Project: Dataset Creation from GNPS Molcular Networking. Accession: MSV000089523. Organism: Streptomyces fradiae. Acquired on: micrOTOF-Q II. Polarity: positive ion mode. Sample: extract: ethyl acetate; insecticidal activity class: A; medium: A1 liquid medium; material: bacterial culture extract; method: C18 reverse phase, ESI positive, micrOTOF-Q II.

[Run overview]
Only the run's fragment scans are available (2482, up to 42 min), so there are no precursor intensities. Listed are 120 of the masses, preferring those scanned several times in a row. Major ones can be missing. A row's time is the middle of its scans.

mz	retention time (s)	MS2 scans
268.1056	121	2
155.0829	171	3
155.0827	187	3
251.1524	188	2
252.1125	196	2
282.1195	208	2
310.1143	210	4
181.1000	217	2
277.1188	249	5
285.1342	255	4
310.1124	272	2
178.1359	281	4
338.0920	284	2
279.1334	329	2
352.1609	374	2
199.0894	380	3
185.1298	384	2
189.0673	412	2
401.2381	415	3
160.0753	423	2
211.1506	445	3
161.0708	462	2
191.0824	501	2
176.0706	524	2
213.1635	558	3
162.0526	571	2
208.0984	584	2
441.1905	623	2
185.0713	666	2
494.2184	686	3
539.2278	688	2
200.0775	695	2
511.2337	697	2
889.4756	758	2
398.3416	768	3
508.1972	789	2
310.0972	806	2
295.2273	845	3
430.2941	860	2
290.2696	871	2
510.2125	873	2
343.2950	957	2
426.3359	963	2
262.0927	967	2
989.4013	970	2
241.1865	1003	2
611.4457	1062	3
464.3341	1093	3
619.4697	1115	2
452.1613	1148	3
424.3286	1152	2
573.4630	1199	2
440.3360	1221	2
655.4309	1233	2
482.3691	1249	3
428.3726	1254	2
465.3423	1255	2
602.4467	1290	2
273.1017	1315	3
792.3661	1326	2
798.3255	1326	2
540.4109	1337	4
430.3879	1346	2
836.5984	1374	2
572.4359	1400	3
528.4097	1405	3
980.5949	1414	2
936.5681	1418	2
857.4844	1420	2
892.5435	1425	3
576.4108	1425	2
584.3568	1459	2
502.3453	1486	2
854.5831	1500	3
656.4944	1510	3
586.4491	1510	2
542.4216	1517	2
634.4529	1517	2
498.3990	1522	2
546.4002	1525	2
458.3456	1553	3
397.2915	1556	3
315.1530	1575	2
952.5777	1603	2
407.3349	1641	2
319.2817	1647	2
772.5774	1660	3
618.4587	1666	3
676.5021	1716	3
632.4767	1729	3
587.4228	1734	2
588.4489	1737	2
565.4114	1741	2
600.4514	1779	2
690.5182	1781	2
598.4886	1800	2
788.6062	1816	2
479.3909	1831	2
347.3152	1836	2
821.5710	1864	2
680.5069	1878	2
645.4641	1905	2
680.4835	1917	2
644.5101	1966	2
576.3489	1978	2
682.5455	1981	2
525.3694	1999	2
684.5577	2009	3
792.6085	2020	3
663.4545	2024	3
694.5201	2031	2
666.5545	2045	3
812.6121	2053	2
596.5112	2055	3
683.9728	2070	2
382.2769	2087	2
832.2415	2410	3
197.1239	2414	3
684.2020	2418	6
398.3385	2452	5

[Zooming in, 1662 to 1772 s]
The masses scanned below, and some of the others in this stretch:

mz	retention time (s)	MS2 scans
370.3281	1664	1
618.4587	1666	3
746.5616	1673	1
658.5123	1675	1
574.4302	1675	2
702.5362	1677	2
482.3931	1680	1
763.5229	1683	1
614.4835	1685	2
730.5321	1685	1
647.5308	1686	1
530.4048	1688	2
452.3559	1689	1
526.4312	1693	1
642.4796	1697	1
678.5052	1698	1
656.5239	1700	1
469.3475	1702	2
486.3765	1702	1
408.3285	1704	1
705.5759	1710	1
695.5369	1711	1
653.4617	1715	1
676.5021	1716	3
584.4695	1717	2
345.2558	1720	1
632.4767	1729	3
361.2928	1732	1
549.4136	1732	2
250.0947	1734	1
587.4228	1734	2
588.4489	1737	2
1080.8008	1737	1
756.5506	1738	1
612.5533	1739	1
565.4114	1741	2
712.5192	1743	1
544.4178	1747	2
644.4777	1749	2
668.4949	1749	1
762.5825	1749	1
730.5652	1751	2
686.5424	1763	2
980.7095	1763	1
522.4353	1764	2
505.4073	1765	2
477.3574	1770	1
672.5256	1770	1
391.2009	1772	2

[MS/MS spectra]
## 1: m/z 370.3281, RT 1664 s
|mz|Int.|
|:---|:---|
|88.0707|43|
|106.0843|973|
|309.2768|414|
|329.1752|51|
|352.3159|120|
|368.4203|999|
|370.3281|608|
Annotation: Composition C22H44NO3+; not identified further.
Fragment ions: 106.0843 = C4H12NO2+; 309.2768 = C20H37O2+ (loss of C2H7NO); 352.3159 = C22H42NO2+ (loss of H2O); 370.3281 = C22H44NO3+ precursor

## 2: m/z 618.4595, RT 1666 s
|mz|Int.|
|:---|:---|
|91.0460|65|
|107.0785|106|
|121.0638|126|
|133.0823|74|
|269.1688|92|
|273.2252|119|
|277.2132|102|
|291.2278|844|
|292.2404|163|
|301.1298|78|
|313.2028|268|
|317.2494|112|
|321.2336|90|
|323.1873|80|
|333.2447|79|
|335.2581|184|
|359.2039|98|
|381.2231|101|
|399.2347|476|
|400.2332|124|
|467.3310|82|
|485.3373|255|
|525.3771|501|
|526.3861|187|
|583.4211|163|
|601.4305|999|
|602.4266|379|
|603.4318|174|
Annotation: Best ion formula, uncertain: C33H64NO9+.
Fragment ions: 121.0638 = C8H9O+; 277.2132 = C18H29O2+; 291.2278 = C19H31O2+; 317.2494 = C21H33O2+; 335.2581 = C21H35O3+; 359.2039 = C18H31O7+; 525.3771 = C30H53O7+; 583.4211 = C33H59O8+ (loss of H2O + NH3); 601.4305 = C33H61O9+ (loss of NH3); 602.4266 = C32H60NO9+ (loss of CH4)

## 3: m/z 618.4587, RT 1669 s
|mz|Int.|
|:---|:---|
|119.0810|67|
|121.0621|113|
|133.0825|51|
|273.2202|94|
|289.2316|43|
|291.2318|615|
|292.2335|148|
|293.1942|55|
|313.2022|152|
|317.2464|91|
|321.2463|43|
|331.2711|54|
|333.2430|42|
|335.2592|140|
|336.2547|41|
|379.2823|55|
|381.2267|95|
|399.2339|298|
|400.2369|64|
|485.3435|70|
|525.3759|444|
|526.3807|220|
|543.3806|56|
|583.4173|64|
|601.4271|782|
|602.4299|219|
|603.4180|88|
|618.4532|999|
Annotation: Likely formula C33H60O9 ([M+NH4]+, ion C33H64NO9+).
Fragment ions: 273.2202 = C19H29O+; 291.2318 = C19H31O2+; 293.1942 = C14H29O6+; 317.2464 = C21H33O2+; 333.2430 = C21H33O3+; 336.2547 = C20H34NO3+; 485.3435 = C27H49O7+; 525.3759 = C30H53O7+; 543.3806 = C30H55O8+ (loss of C3H9NO); 583.4173 = C33H59O8+ (loss of H2O + NH3); 601.4271 = C33H61O9+ (loss of NH3); 618.4532 = C33H64NO9+ precursor

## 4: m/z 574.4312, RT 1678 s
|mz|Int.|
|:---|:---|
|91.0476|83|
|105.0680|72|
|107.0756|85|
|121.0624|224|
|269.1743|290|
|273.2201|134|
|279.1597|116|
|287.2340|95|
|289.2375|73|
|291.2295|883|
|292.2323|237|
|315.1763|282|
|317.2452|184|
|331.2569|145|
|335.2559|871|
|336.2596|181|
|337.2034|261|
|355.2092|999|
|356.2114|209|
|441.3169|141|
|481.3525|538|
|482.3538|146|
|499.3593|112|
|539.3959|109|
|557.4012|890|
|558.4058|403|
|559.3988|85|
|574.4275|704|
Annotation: Best ion formula, uncertain: C31H60NO8+.
Fragment ions: 105.0680 = C8H9+; 121.0624 = C8H9O+; 269.1743 = C15H25O4+; 273.2201 = C19H29O+; 279.1597 = C16H23O4+; 287.2340 = C20H31O+; 289.2375 = C16H33O4+; 291.2295 = C19H31O2+; 441.3169 = C25H45O6+; 481.3525 = C28H49O6+; 499.3593 = C28H51O7+ (loss of C3H9NO); 539.3959 = C31H55O7+ (loss of H2O + NH3); 557.4012 = C31H57O8+ (loss of NH3); 574.4275 = C31H60NO8+ precursor

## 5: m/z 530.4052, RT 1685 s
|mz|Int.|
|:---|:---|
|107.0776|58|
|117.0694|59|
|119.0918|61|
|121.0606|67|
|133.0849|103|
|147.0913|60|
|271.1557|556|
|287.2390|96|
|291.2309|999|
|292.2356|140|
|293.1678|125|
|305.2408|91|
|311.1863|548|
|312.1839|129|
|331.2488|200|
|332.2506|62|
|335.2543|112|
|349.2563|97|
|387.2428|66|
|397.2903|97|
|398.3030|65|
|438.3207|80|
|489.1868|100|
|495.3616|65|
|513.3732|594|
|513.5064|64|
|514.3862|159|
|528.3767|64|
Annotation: Best ion formula, uncertain: C29H56NO7+.
Fragment ions: 117.0694 = C9H9+; 291.2309 = C19H31O2+; 331.2488 = C18H35O5+; 349.2563 = C18H37O6+; 397.2903 = C23H41O5+; 398.3030 = C26H40NO2+; 495.3616 = C29H51O6+ (loss of H2O + NH3); 513.3732 = C29H53O7+ (loss of NH3)

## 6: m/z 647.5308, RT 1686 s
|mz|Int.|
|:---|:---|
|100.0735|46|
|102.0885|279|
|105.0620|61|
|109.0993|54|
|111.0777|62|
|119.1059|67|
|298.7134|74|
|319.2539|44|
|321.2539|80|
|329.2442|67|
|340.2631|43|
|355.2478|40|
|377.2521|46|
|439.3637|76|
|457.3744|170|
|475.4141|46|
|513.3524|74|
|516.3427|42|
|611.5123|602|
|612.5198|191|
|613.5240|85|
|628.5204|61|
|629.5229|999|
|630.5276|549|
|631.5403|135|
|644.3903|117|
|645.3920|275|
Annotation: Tentative formulas, best first: C39H71N2O5+, score 0.51. The first would be C39H70N2O5 as [M+H]+. Under C39H71N2O5+: assigned product ions: 629.5229 C39H69N2O4+, 611.5123 C39H67N2O3+, 475.4141 C31H55O3+, 457.3744 C29H49N2O2+, 355.2478 C20H35O5+, 340.2631 C23H34NO+, 319.2539 C16H35N2O4+, 119.1059 C6H15O2+, 109.0993 C8H13+, 100.0735 C5H10NO+.

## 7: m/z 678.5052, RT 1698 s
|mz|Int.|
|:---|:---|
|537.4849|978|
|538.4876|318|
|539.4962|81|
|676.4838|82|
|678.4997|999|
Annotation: Level 3: PE 31:0 | C36H72NO8P | [M+H]+. Sum composition; the individual chains are not resolved.
Fragment ions: 537.4849 = C34H65O4+; 678.4997 = C36H73NO8P+ precursor

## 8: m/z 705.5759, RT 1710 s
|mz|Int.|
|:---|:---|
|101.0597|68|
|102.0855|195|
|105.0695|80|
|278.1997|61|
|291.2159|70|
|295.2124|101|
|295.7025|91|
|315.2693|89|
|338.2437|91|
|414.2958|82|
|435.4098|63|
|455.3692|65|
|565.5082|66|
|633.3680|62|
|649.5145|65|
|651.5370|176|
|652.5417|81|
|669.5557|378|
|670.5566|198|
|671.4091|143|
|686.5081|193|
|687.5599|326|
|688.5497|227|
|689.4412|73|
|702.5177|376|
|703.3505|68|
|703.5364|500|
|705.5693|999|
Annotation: Neutral losses: NH3 to 688.5497, H2O to 687.5599, 2 H2O to 669.5557, 3 H2O to 651.5370.

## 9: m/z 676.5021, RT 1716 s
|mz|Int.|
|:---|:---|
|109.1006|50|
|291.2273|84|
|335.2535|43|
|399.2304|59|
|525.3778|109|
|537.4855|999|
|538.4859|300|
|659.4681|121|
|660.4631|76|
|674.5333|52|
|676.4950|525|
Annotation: Best ion formula, uncertain: C36H70NO10+. This scan alone may not settle the call.
Fragment ions: 109.1006 = C8H13+; 291.2273 = C19H31O2+; 335.2535 = C21H35O3+; 537.4855 = C34H65O4+; 659.4681 = C36H67O10+ (loss of NH3); 660.4631 = C35H66NO10+ (loss of CH4); 676.4950 = C36H70NO10+ precursor

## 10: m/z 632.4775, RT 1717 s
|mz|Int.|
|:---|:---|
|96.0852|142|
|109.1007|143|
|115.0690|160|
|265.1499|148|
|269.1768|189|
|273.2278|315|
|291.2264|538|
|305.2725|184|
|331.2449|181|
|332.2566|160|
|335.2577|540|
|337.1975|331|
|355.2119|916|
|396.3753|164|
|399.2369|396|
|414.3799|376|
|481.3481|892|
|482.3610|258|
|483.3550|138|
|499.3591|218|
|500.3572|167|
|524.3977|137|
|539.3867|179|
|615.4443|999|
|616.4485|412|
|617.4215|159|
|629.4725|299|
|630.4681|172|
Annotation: Neutral losses: NH3 to 615.4443.

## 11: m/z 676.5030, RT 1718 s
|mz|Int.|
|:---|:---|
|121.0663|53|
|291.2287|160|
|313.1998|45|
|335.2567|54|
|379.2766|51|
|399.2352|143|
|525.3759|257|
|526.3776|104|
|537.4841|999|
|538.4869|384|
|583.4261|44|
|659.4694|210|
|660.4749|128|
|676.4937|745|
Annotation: Best ion formula, uncertain: C36H70NO10+. This scan alone may not settle the call.
Fragment ions: 291.2287 = C19H31O2+; 313.1998 = C17H29O5+; 335.2567 = C21H35O3+; 537.4841 = C34H65O4+; 659.4694 = C36H67O10+ (loss of NH3); 676.4937 = C36H70NO10+ precursor

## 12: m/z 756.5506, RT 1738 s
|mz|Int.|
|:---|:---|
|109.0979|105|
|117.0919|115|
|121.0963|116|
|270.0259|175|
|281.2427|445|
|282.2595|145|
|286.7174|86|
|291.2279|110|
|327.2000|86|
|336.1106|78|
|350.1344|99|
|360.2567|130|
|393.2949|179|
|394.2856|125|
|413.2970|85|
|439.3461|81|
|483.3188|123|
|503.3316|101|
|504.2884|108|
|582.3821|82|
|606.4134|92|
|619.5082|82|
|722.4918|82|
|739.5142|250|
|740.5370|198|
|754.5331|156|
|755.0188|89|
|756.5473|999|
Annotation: Neutral losses: NH3 to 739.5142.

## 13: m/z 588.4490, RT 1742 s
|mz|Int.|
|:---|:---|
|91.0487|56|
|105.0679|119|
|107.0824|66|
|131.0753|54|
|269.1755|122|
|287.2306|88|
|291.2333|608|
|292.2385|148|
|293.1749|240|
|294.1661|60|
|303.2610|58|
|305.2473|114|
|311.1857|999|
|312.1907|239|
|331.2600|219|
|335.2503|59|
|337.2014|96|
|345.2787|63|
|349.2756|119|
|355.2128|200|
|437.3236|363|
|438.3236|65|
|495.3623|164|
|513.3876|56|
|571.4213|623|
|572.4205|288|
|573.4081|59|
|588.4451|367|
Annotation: Likely formula C32H58O8 ([M+NH4]+, ion C32H62NO8+).
Fragment ions: 105.0679 = C8H9+; 269.1755 = C15H25O4+; 291.2333 = C19H31O2+; 293.1749 = C17H25O4+; 305.2473 = C20H33O2+; 311.1857 = C17H27O5+; 495.3623 = C29H51O6+; 571.4213 = C32H59O8+ (loss of NH3); 588.4451 = C32H62NO8+ precursor

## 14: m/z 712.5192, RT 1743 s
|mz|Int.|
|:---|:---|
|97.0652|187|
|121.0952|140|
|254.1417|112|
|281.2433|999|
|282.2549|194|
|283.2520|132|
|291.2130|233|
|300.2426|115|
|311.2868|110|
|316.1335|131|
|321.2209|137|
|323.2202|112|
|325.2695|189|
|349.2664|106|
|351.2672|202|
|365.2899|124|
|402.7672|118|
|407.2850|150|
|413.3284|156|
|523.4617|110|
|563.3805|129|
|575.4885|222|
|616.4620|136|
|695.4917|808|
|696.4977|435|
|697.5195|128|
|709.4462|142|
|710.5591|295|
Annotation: Tentative formulas, best first: C43H70NO7+, score 0.36; C42H70N3O6+, score 0.11. Neutral losses: NH3 to 695.4917. Low-mass fragments fit 121.0952 C4H13N2O2+.

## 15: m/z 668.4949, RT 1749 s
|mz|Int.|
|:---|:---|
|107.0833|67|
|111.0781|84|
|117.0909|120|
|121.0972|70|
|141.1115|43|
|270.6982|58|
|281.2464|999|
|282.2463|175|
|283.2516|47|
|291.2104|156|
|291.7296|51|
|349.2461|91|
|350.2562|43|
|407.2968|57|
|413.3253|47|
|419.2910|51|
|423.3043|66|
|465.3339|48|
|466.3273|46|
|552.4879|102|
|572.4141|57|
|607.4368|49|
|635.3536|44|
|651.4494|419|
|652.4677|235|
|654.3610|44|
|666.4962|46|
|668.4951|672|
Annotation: Tentative formulas, best first: C36H72NNaO6P+, score 0.08.

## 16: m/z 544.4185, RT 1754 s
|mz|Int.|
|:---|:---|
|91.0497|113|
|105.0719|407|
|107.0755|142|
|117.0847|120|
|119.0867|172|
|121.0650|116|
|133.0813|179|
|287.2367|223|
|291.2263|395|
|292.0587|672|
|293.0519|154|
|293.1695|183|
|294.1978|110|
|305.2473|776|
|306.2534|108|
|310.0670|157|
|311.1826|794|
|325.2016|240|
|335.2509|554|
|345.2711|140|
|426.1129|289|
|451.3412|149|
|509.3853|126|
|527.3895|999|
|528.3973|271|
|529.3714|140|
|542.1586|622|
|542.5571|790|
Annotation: Best ion formula, uncertain: C30H58NO7+. This scan alone may not settle the call. Some main peaks are unassigned, so the spectrum may be mixed.

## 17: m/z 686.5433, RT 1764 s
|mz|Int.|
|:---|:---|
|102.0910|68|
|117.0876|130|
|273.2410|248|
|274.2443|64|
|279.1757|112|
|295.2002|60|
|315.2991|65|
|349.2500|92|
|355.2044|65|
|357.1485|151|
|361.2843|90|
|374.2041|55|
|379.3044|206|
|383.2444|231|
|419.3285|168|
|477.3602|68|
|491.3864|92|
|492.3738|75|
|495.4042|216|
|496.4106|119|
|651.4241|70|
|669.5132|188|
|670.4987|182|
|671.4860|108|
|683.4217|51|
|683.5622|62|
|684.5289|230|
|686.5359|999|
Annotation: Neutral losses: NH3 to 669.5132.

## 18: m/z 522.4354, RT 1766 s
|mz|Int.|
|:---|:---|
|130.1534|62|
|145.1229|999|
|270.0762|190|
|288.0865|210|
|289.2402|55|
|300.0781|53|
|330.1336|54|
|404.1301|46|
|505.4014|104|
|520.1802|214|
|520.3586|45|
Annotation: Likely formula C28H56O7 ([M+NH4]+, ion C28H60NO7+). This scan alone may not settle the call.
Fragment ions: 145.1229 = C8H17O2+

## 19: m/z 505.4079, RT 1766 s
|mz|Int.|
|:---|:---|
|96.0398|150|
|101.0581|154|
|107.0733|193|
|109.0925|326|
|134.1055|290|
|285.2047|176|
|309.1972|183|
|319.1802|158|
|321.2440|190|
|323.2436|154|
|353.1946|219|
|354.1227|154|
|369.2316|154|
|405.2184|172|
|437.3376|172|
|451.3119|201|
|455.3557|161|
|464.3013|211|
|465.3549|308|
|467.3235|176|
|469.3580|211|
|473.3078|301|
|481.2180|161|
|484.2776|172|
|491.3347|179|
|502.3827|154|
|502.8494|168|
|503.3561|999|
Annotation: Comes out with scan 18, and together they fit one molecule, C28H56O7, as [M+NH4]+ there and [M+H]+ here. The ion is then C28H57O7+.

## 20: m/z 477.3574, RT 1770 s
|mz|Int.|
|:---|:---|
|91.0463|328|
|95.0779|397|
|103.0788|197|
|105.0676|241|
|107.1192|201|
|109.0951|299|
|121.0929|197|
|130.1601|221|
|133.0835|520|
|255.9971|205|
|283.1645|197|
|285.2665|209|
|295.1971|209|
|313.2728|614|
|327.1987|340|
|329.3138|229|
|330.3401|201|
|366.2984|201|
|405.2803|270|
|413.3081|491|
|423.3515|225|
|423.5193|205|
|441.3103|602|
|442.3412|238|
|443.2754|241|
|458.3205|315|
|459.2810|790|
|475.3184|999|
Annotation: Low-mass fragments fit 130.1601 C8H20N+.

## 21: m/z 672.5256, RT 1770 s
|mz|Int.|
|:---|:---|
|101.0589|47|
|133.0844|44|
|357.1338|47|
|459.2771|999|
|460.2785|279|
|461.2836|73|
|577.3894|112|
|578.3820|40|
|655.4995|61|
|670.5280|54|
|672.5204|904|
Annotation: Tentative formulas, best first: C38H74NO6S+, score 0.25.

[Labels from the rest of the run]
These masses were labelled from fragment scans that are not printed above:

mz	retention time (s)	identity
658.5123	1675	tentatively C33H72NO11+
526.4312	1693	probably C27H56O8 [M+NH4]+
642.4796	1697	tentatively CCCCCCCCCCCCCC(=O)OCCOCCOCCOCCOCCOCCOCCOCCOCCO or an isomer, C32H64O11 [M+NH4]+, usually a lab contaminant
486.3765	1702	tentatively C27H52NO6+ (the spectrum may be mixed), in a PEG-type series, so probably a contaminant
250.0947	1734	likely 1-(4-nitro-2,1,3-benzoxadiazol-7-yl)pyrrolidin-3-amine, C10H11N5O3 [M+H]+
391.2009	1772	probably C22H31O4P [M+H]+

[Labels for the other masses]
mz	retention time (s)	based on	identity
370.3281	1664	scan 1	C22H44NO3+
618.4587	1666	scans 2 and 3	probably C33H60O9 [M+NH4]+, in a PEG-type series, so probably a contaminant
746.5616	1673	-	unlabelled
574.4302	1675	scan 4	tentatively C31H60NO8+, in a PEG-type series, so probably a contaminant
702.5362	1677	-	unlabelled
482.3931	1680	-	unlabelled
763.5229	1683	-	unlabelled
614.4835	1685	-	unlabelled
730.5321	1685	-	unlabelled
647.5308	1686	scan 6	unlabelled
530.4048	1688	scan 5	tentatively C29H56NO7+, in a PEG-type series, so probably a contaminant
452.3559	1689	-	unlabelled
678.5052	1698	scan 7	PE 31:0, C36H72NO8P [M+H]+
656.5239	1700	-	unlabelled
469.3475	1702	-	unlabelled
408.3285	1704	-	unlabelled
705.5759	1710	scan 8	unlabelled
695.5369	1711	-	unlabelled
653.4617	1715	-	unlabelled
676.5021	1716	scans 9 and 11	tentatively C36H70NO10+
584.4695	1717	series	probably a PEG-type polymer or detergent, in a series 44.026 Da apart in neutral mass
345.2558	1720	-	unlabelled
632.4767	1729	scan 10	unlabelled
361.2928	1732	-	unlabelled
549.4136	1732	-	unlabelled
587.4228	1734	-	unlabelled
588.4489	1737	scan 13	probably C32H58O8 [M+NH4]+
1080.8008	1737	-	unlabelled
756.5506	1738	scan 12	unlabelled
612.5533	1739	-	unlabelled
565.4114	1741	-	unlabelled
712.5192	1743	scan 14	unlabelled
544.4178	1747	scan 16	tentatively C30H58NO7+ (the spectrum may be mixed)
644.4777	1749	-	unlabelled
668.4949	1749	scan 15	unlabelled
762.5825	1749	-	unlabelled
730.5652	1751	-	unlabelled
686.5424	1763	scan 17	unlabelled
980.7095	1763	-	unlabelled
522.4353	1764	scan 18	probably C28H56O7 [M+NH4]+
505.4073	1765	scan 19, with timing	probably [M+H]+ of the molecule that gives 522.4353 (C28H56O7)
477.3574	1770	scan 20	unlabelled
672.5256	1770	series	probably a PEG-type polymer or detergent, in a series 44.026 Da apart in neutral mass

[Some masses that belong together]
- At 1764 s, 2 masses probably come from one molecule, C28H56O7: 522.4353 [M+NH4]+ and 505.4073 [M+H]+.